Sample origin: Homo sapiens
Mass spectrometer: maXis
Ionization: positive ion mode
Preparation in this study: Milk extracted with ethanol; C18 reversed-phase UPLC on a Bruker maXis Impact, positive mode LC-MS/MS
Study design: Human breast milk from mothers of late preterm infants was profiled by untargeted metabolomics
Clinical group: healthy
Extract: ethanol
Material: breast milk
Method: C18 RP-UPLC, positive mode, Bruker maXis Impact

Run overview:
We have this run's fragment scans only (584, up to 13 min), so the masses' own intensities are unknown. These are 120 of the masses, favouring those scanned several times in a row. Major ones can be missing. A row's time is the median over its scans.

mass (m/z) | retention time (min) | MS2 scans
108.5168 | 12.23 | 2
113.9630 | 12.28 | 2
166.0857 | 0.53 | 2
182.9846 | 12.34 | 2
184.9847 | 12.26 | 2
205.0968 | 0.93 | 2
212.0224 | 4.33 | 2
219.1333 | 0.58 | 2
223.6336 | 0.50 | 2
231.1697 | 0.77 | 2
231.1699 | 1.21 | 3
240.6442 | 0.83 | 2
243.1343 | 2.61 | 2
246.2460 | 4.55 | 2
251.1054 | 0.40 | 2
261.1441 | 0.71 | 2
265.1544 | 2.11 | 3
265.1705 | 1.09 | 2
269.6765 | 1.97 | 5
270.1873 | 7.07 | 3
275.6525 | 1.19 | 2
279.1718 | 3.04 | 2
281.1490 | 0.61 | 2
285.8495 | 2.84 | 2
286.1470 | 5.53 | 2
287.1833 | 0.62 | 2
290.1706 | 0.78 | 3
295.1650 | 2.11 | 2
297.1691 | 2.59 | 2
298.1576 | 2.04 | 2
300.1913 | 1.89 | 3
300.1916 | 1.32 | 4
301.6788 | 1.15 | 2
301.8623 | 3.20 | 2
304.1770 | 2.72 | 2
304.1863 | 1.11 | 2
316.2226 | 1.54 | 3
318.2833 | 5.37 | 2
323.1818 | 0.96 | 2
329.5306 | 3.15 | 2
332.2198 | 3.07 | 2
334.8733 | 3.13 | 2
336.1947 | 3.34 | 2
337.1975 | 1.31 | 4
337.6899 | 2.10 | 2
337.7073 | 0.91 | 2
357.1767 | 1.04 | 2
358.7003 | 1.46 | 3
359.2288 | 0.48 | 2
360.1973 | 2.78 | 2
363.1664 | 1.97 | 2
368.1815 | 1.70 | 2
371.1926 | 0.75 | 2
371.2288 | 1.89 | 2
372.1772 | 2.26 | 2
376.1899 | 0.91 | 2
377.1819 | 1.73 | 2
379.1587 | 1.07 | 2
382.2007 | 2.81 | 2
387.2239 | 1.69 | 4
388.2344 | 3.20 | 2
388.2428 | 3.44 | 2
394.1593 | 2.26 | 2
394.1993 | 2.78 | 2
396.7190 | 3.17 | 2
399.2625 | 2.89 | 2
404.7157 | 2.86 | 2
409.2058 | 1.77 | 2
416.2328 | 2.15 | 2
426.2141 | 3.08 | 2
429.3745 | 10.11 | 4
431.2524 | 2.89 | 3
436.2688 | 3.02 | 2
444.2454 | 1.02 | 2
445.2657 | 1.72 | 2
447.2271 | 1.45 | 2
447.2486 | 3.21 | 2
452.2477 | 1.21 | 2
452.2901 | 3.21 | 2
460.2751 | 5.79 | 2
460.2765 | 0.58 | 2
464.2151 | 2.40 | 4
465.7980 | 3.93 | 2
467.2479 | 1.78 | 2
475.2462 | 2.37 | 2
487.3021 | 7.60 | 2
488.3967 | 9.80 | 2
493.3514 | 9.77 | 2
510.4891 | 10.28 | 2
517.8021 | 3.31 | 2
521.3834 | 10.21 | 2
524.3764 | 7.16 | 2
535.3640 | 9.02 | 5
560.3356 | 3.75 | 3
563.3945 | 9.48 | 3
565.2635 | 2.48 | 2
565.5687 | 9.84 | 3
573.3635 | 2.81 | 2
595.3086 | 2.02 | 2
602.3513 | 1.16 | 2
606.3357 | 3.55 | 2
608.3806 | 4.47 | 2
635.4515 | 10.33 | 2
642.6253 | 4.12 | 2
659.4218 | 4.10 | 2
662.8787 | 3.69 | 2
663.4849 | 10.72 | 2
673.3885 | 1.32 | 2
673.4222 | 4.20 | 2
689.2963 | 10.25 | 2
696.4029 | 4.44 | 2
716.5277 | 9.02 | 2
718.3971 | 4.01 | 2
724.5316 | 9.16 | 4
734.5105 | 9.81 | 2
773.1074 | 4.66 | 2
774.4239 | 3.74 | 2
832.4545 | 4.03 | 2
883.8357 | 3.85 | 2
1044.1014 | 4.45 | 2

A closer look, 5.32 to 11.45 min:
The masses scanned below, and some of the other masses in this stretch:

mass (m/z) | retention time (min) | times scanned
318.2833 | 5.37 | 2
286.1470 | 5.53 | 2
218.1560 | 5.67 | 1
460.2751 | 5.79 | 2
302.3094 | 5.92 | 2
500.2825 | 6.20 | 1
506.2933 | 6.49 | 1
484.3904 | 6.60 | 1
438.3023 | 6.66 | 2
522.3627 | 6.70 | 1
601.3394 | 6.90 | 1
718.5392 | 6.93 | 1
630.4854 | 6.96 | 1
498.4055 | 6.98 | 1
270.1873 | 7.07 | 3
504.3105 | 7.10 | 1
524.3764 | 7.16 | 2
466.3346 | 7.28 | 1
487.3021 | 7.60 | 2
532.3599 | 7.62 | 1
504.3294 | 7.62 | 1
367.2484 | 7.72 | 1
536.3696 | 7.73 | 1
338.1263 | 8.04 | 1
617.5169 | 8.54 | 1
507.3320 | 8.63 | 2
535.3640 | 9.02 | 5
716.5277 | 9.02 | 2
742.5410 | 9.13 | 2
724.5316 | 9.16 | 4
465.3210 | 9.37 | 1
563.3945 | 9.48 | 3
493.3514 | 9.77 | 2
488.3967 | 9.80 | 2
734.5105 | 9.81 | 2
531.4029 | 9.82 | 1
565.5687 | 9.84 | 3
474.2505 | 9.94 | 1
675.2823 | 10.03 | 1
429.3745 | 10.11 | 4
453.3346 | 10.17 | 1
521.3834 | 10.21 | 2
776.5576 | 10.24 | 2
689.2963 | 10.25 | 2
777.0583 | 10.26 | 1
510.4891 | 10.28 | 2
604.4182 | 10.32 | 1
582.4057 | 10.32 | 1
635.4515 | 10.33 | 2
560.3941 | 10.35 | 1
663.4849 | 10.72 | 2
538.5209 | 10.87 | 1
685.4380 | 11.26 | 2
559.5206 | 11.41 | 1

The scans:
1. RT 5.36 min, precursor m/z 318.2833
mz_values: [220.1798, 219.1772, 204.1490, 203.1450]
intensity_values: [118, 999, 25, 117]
Ranked ion formulas (unconfirmed): C18H40NOS+ 0.08. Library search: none.

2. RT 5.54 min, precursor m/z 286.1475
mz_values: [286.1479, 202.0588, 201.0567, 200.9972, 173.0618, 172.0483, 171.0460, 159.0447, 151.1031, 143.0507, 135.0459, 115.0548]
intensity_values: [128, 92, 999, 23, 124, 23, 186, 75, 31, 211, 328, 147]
Ranked ion formulas (unconfirmed): C14H24NO3S+ 0.65. Top candidate: [M+H]+ of C14H23NO3S. Assuming C14H24NO3S+: peaks explained: 201.0567 C9H13O3S+, 173.0618 C8H13O2S+, 171.0460 C8H11O2S+, 143.0507 C7H11OS+, 135.0459 C5H11O2S+, 115.0548 C9H7+. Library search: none.

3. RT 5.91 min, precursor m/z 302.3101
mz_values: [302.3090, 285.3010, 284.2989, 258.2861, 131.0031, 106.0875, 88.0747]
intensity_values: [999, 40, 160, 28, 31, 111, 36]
Neutral losses: H2O to 284.2989. Small ions: 88.0747 C4H10NO+. No confident formula. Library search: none.

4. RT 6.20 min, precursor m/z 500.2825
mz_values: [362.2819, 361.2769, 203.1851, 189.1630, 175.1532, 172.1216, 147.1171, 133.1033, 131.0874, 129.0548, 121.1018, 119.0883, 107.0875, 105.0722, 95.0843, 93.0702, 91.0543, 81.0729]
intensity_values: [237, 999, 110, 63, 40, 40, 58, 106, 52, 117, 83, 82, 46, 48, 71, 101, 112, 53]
Small ions: 147.1171 C11H15+, 121.1018 C9H13+, 93.0702 C7H9+, 91.0543 C7H7+. No confident formula. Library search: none.

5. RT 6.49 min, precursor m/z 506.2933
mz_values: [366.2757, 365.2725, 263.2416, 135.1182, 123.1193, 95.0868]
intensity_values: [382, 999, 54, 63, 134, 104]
Tentative composition C24H45NO8P+.

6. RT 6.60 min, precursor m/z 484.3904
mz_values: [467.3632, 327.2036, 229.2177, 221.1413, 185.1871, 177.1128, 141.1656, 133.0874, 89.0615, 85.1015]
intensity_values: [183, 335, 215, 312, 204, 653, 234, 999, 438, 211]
Neutral losses: NH3 to 467.3632. Small ions: 85.1015 C6H13+. No confident formula. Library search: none.

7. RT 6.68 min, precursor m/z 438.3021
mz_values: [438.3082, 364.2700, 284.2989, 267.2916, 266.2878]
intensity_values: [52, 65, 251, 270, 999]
Tentative composition C21H45NO6P+. This ion alone may not settle the call.

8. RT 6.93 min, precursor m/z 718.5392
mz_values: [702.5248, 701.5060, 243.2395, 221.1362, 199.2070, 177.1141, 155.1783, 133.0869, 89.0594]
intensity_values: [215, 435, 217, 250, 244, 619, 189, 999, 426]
Small ions: 155.1783 C11H23+, 89.0594 C4H9O2+. Possible markers: 89.0594 (polyethylene glycol unit). No confident formula. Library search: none.

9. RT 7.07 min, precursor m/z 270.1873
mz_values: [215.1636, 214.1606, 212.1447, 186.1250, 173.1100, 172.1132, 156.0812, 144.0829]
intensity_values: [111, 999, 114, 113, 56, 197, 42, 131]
The ion is C18H24NO+. This scan alone may not settle the call.

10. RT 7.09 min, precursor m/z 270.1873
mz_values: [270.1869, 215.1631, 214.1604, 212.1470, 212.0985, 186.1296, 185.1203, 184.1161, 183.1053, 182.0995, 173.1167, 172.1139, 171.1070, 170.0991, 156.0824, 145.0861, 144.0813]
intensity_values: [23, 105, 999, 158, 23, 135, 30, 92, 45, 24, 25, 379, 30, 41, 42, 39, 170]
Likely formula C18H23NO ([M+H]+, ion C18H24NO+). This scan alone may not settle the call. (p = 0.83).
Annotated peaks: 270.1869 = C18H24NO+ precursor; 214.1604 = C15H20N+; 144.0813 = C10H10N+

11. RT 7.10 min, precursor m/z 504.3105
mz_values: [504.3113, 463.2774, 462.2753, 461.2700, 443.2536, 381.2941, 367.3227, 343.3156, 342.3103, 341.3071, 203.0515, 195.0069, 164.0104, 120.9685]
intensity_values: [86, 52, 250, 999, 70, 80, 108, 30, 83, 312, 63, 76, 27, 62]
Tentatively the lipid LPE 18:0 (C23H48NO7P, [M+Na]+). Some main peaks are unassigned, so the spectrum may be mixed.

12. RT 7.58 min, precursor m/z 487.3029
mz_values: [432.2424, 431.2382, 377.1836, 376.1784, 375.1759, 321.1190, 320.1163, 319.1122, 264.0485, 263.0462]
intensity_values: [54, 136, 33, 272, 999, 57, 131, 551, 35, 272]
Tentative composition C29H44O4P+.

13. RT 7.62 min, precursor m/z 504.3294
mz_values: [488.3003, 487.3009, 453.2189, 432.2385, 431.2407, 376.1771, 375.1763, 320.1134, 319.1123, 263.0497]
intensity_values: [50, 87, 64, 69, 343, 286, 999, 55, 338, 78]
Ranked ion formulas (unconfirmed): C27H47NNaO6+ 0.13. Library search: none.

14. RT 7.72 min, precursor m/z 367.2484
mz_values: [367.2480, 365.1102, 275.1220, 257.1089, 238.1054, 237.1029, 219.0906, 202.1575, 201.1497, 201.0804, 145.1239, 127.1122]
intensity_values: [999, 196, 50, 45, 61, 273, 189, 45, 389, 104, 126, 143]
Tentative composition C19H36NaO5+.

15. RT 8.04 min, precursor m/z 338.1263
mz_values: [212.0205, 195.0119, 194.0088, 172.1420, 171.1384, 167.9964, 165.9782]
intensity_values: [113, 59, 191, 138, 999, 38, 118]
Likely formula C17H23NO2S2 ([M+H]+, ion C17H24NO2S2+). (p = 0.85).
Annotated peaks: 212.0205 = C9H10NOS2+; 194.0088 = C9H8NS2+; 171.1384 = C10H19O2+; 165.9782 = C7H4NS2+
Possible structures for C17H23NO2S2 [M+H]+ (probability): CCCCCCCC(=O)OCCSc1nc2ccccc2s1 (in silico): 23%; something else: 77%

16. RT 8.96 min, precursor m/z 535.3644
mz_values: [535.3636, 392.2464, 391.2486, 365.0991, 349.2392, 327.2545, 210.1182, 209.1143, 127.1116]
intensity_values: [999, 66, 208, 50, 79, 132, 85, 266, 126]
Tentative composition C29H52NaO7+.
Annotated peaks: 535.3636 = C29H52NaO7+ precursor; 349.2392 = C21H33O4+; 327.2545 = C19H35O4+; 209.1143 = C10H18NaO3+; 127.1116 = C8H15O+

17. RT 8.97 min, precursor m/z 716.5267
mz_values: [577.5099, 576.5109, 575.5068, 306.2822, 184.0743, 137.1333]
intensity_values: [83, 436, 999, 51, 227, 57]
Tentative composition C39H75NO8P+. This scan alone may not settle the call. (p = 0.66).
Annotated peaks: 575.5068 = C37H67O4+; 137.1333 = C10H17+

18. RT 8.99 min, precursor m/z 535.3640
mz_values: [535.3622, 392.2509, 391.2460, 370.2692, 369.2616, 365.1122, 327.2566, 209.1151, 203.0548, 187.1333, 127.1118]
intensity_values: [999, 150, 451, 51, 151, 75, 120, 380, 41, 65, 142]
Tentative composition C29H52NaO7+.
Annotated peaks: 535.3622 = C29H52NaO7+ precursor; 391.2460 = C21H36NaO5+; 203.0548 = C8H11O6+; 187.1333 = C10H19O3+; 127.1118 = C8H15O+

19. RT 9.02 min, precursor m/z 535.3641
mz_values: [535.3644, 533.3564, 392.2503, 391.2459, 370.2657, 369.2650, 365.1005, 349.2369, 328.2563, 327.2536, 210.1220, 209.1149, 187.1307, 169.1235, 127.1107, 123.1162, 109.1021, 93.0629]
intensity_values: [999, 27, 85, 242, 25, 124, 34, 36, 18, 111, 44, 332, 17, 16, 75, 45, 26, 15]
Tentative composition C29H52NaO7+.
Annotated peaks: 535.3644 = C29H52NaO7+ precursor; 391.2459 = C21H36NaO5+; 369.2650 = C21H37O5+; 327.2536 = C19H35O4+; 187.1307 = C10H19O3+; 127.1107 = C8H15O+; 123.1162 = C9H15+; 109.1021 = C8H13+

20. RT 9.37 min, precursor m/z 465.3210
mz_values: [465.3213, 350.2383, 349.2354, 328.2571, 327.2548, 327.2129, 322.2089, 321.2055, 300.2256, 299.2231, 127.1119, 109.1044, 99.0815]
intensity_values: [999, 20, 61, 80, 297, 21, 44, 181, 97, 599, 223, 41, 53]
Tentative composition C25H46NaO6+.
Annotated peaks: 465.3213 = C25H46NaO6+ precursor; 349.2354 = C19H34NaO4+; 327.2548 = C19H35O4+; 321.2055 = C17H30NaO4+; 299.2231 = C17H31O4+; 127.1119 = C8H15O+; 99.0815 = C6H11O+

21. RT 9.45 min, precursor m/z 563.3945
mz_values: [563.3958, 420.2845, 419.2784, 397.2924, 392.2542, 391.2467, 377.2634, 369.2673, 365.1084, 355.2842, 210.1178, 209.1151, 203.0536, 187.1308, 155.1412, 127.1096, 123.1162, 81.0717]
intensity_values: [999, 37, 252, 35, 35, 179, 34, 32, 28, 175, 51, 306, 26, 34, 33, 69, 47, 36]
Tentative composition C31H56NaO7+.
Annotated peaks: 563.3958 = C31H56NaO7+ precursor; 419.2784 = C23H40NaO5+; 391.2467 = C21H36NaO5+; 377.2634 = C21H38NaO4+; 187.1308 = C10H19O3+; 155.1412 = C10H19O+; 123.1162 = C9H15+

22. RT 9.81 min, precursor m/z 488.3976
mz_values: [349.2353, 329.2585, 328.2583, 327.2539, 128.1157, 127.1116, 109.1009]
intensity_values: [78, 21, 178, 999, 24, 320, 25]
Tentative composition C27H54NO6+.
Annotated peaks: 327.2539 = C19H35O4+; 127.1116 = C8H15O+

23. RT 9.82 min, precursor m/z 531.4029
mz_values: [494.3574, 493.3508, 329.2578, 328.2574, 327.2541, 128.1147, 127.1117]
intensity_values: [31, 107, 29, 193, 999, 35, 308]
Ranked ion formulas (unconfirmed): C33H55O5+ 0.29. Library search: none.

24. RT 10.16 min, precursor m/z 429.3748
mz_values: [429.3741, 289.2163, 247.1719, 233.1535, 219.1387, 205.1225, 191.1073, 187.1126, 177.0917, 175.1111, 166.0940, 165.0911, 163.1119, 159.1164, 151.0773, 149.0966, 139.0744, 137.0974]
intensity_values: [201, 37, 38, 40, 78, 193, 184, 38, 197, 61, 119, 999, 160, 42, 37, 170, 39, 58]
The ion is C29H49O2+. (p = 0.93). Class: Prenol lipids. This scan alone may not settle the call.
Annotated peaks: 429.3741 = C29H49O2+ precursor; 233.1535 = C15H21O2+; 219.1387 = C14H19O2+; 205.1225 = C13H17O2+; 191.1073 = C12H15O2+; 177.0917 = C11H13O2+; 175.1111 = C12H15O+; 165.0911 = C10H13O2+; 163.1119 = C11H15O+; 159.1164 = C12H15+; 149.0966 = C10H13O+

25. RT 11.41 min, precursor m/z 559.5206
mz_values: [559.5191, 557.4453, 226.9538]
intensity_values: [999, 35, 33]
The ion is C34H68N2NaO2+. This ion alone may not settle the call.

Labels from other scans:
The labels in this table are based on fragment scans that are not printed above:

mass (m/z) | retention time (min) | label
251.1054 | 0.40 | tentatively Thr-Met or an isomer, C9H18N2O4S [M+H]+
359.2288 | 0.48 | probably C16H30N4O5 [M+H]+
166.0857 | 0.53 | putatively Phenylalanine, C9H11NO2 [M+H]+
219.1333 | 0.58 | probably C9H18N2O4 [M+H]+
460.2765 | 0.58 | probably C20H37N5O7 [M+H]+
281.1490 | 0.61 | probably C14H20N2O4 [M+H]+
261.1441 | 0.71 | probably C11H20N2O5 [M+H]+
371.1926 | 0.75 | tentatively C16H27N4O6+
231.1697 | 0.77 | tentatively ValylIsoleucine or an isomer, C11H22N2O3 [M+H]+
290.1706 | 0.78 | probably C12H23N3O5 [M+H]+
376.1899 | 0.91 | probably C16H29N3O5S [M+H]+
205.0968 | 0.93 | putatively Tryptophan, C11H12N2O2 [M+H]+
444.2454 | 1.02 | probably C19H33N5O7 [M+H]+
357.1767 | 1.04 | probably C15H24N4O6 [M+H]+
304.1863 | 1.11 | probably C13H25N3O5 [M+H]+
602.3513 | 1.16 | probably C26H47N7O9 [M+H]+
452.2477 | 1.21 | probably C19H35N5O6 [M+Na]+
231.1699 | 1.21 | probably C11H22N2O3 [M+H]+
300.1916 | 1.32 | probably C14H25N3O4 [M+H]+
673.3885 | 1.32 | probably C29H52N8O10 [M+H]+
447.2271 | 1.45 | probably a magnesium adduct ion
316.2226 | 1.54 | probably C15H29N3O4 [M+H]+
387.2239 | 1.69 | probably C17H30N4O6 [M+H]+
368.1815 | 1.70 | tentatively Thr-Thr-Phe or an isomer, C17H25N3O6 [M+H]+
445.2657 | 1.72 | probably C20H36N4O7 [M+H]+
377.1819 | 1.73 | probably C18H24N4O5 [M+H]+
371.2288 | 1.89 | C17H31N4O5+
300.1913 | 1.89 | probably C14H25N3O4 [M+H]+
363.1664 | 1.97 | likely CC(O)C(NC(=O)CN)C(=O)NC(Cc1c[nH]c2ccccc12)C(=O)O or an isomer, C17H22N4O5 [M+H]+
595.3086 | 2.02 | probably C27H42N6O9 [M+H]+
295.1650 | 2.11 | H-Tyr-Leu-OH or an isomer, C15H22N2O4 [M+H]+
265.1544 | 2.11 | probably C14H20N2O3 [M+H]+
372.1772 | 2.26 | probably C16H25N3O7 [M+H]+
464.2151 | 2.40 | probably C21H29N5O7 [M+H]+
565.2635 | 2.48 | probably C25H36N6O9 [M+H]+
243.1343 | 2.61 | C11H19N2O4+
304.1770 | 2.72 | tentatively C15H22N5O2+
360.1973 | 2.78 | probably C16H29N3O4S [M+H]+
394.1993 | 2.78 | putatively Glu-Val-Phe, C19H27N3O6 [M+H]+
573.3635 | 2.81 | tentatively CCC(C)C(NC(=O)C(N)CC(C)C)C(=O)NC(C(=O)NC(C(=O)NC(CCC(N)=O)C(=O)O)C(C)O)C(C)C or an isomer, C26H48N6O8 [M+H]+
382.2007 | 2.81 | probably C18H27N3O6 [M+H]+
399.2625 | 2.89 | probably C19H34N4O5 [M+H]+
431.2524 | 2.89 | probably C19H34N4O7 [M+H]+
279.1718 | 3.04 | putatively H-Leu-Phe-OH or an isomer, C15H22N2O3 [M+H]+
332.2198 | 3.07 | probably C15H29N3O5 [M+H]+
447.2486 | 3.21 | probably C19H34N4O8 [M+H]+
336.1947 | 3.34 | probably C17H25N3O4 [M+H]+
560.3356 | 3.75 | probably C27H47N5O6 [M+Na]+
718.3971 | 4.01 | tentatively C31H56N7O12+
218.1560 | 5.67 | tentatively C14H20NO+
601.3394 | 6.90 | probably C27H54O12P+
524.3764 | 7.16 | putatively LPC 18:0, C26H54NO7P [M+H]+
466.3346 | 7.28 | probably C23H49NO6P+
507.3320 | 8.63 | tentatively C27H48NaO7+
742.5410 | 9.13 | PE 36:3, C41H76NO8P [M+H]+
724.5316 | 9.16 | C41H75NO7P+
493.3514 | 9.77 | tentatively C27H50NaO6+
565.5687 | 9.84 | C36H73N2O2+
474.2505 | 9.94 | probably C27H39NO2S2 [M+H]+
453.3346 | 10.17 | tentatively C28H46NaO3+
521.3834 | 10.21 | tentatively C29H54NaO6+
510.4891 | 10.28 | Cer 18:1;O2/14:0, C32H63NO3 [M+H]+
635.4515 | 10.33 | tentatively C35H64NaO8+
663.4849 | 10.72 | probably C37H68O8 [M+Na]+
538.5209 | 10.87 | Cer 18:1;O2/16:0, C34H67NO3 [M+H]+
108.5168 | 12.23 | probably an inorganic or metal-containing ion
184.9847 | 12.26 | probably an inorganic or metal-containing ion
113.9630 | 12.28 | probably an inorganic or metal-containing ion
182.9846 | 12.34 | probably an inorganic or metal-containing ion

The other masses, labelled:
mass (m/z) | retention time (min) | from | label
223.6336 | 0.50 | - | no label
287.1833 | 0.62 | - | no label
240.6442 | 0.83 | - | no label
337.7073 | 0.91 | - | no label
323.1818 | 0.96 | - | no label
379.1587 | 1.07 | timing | probably [M+Na]+ of the molecule that gives 357.1767 (C15H24N4O6)
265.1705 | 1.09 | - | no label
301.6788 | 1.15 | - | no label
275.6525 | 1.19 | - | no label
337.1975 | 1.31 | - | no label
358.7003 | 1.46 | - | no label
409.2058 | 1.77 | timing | probably [M+Na]+ of the molecule that gives 387.2239 (C17H30N4O6)
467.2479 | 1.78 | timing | probably [M+Na]+ of the molecule that gives 445.2657 (C20H36N4O7)
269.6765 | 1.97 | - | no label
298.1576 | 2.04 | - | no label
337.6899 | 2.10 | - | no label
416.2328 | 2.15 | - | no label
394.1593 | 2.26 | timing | probably [M+Na]+ of the molecule that gives 372.1772 (C16H25N3O7)
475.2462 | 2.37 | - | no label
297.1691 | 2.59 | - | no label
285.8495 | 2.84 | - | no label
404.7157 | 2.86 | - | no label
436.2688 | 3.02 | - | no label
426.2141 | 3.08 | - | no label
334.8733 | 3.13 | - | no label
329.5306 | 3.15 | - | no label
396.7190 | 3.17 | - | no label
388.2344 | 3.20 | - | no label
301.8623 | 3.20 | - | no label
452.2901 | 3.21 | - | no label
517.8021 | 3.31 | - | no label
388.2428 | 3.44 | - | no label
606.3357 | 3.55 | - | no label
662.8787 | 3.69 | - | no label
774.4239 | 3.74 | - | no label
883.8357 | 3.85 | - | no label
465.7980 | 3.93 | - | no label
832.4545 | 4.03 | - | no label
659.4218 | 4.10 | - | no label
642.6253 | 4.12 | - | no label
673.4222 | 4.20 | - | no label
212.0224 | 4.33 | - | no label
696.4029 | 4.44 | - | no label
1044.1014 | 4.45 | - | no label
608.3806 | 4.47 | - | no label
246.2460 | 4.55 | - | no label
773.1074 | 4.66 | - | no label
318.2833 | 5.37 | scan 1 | no label
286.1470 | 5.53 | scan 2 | no label
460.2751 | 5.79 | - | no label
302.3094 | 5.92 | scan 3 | no label
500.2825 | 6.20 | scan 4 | no label
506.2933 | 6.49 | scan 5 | tentatively C24H45NO8P+
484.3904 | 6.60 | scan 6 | no label
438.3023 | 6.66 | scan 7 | tentatively C21H45NO6P+
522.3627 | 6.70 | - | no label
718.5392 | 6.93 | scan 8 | no label
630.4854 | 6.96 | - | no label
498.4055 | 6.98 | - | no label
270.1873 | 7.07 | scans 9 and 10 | probably C18H23NO [M+H]+
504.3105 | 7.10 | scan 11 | tentatively LPE 18:0, C23H48NO7P [M+Na]+ (the spectrum may be mixed)
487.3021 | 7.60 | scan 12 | tentatively C29H44O4P+
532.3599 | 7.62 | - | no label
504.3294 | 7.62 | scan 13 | no label
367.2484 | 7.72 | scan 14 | tentatively C19H36NaO5+
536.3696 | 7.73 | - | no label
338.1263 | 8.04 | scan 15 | probably C17H23NO2S2 [M+H]+
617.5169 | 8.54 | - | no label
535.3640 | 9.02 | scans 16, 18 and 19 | tentatively C29H52NaO7+
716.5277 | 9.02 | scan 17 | tentatively C39H75NO8P+
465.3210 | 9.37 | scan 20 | tentatively C25H46NaO6+
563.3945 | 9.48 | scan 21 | tentatively C31H56NaO7+
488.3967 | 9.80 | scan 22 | tentatively C27H54NO6+
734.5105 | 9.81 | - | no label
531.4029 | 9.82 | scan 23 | no label
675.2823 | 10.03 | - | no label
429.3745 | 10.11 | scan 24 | probably C29H49O2+
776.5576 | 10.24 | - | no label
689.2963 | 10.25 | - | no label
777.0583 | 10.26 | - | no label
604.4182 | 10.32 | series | probably an ethoxylated polymer, one of a series 44.026 Da apart in neutral mass
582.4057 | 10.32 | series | probably an ethoxylated polymer, one of a series 44.026 Da apart in neutral mass
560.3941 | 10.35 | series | probably an ethoxylated polymer, one of a series 44.026 Da apart in neutral mass
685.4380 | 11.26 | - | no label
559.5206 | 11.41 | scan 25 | probably C34H68N2NaO2+

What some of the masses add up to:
- At 1.04 min, 2 masses probably come from one molecule, C15H24N4O6: 357.1767 [M+H]+ and 379.1587 [M+Na]+.
- At 1.69 min, 2 masses probably come from one molecule, C17H30N4O6: 387.2239 [M+H]+ and 409.2058 [M+Na]+.
- At 1.72 min, 2 masses probably come from one molecule, C20H36N4O7: 445.2657 [M+H]+ and 467.2479 [M+Na]+.
- At 2.26 min, 2 masses probably come from one molecule, C16H25N3O7: 372.1772 [M+H]+ and 394.1593 [M+Na]+.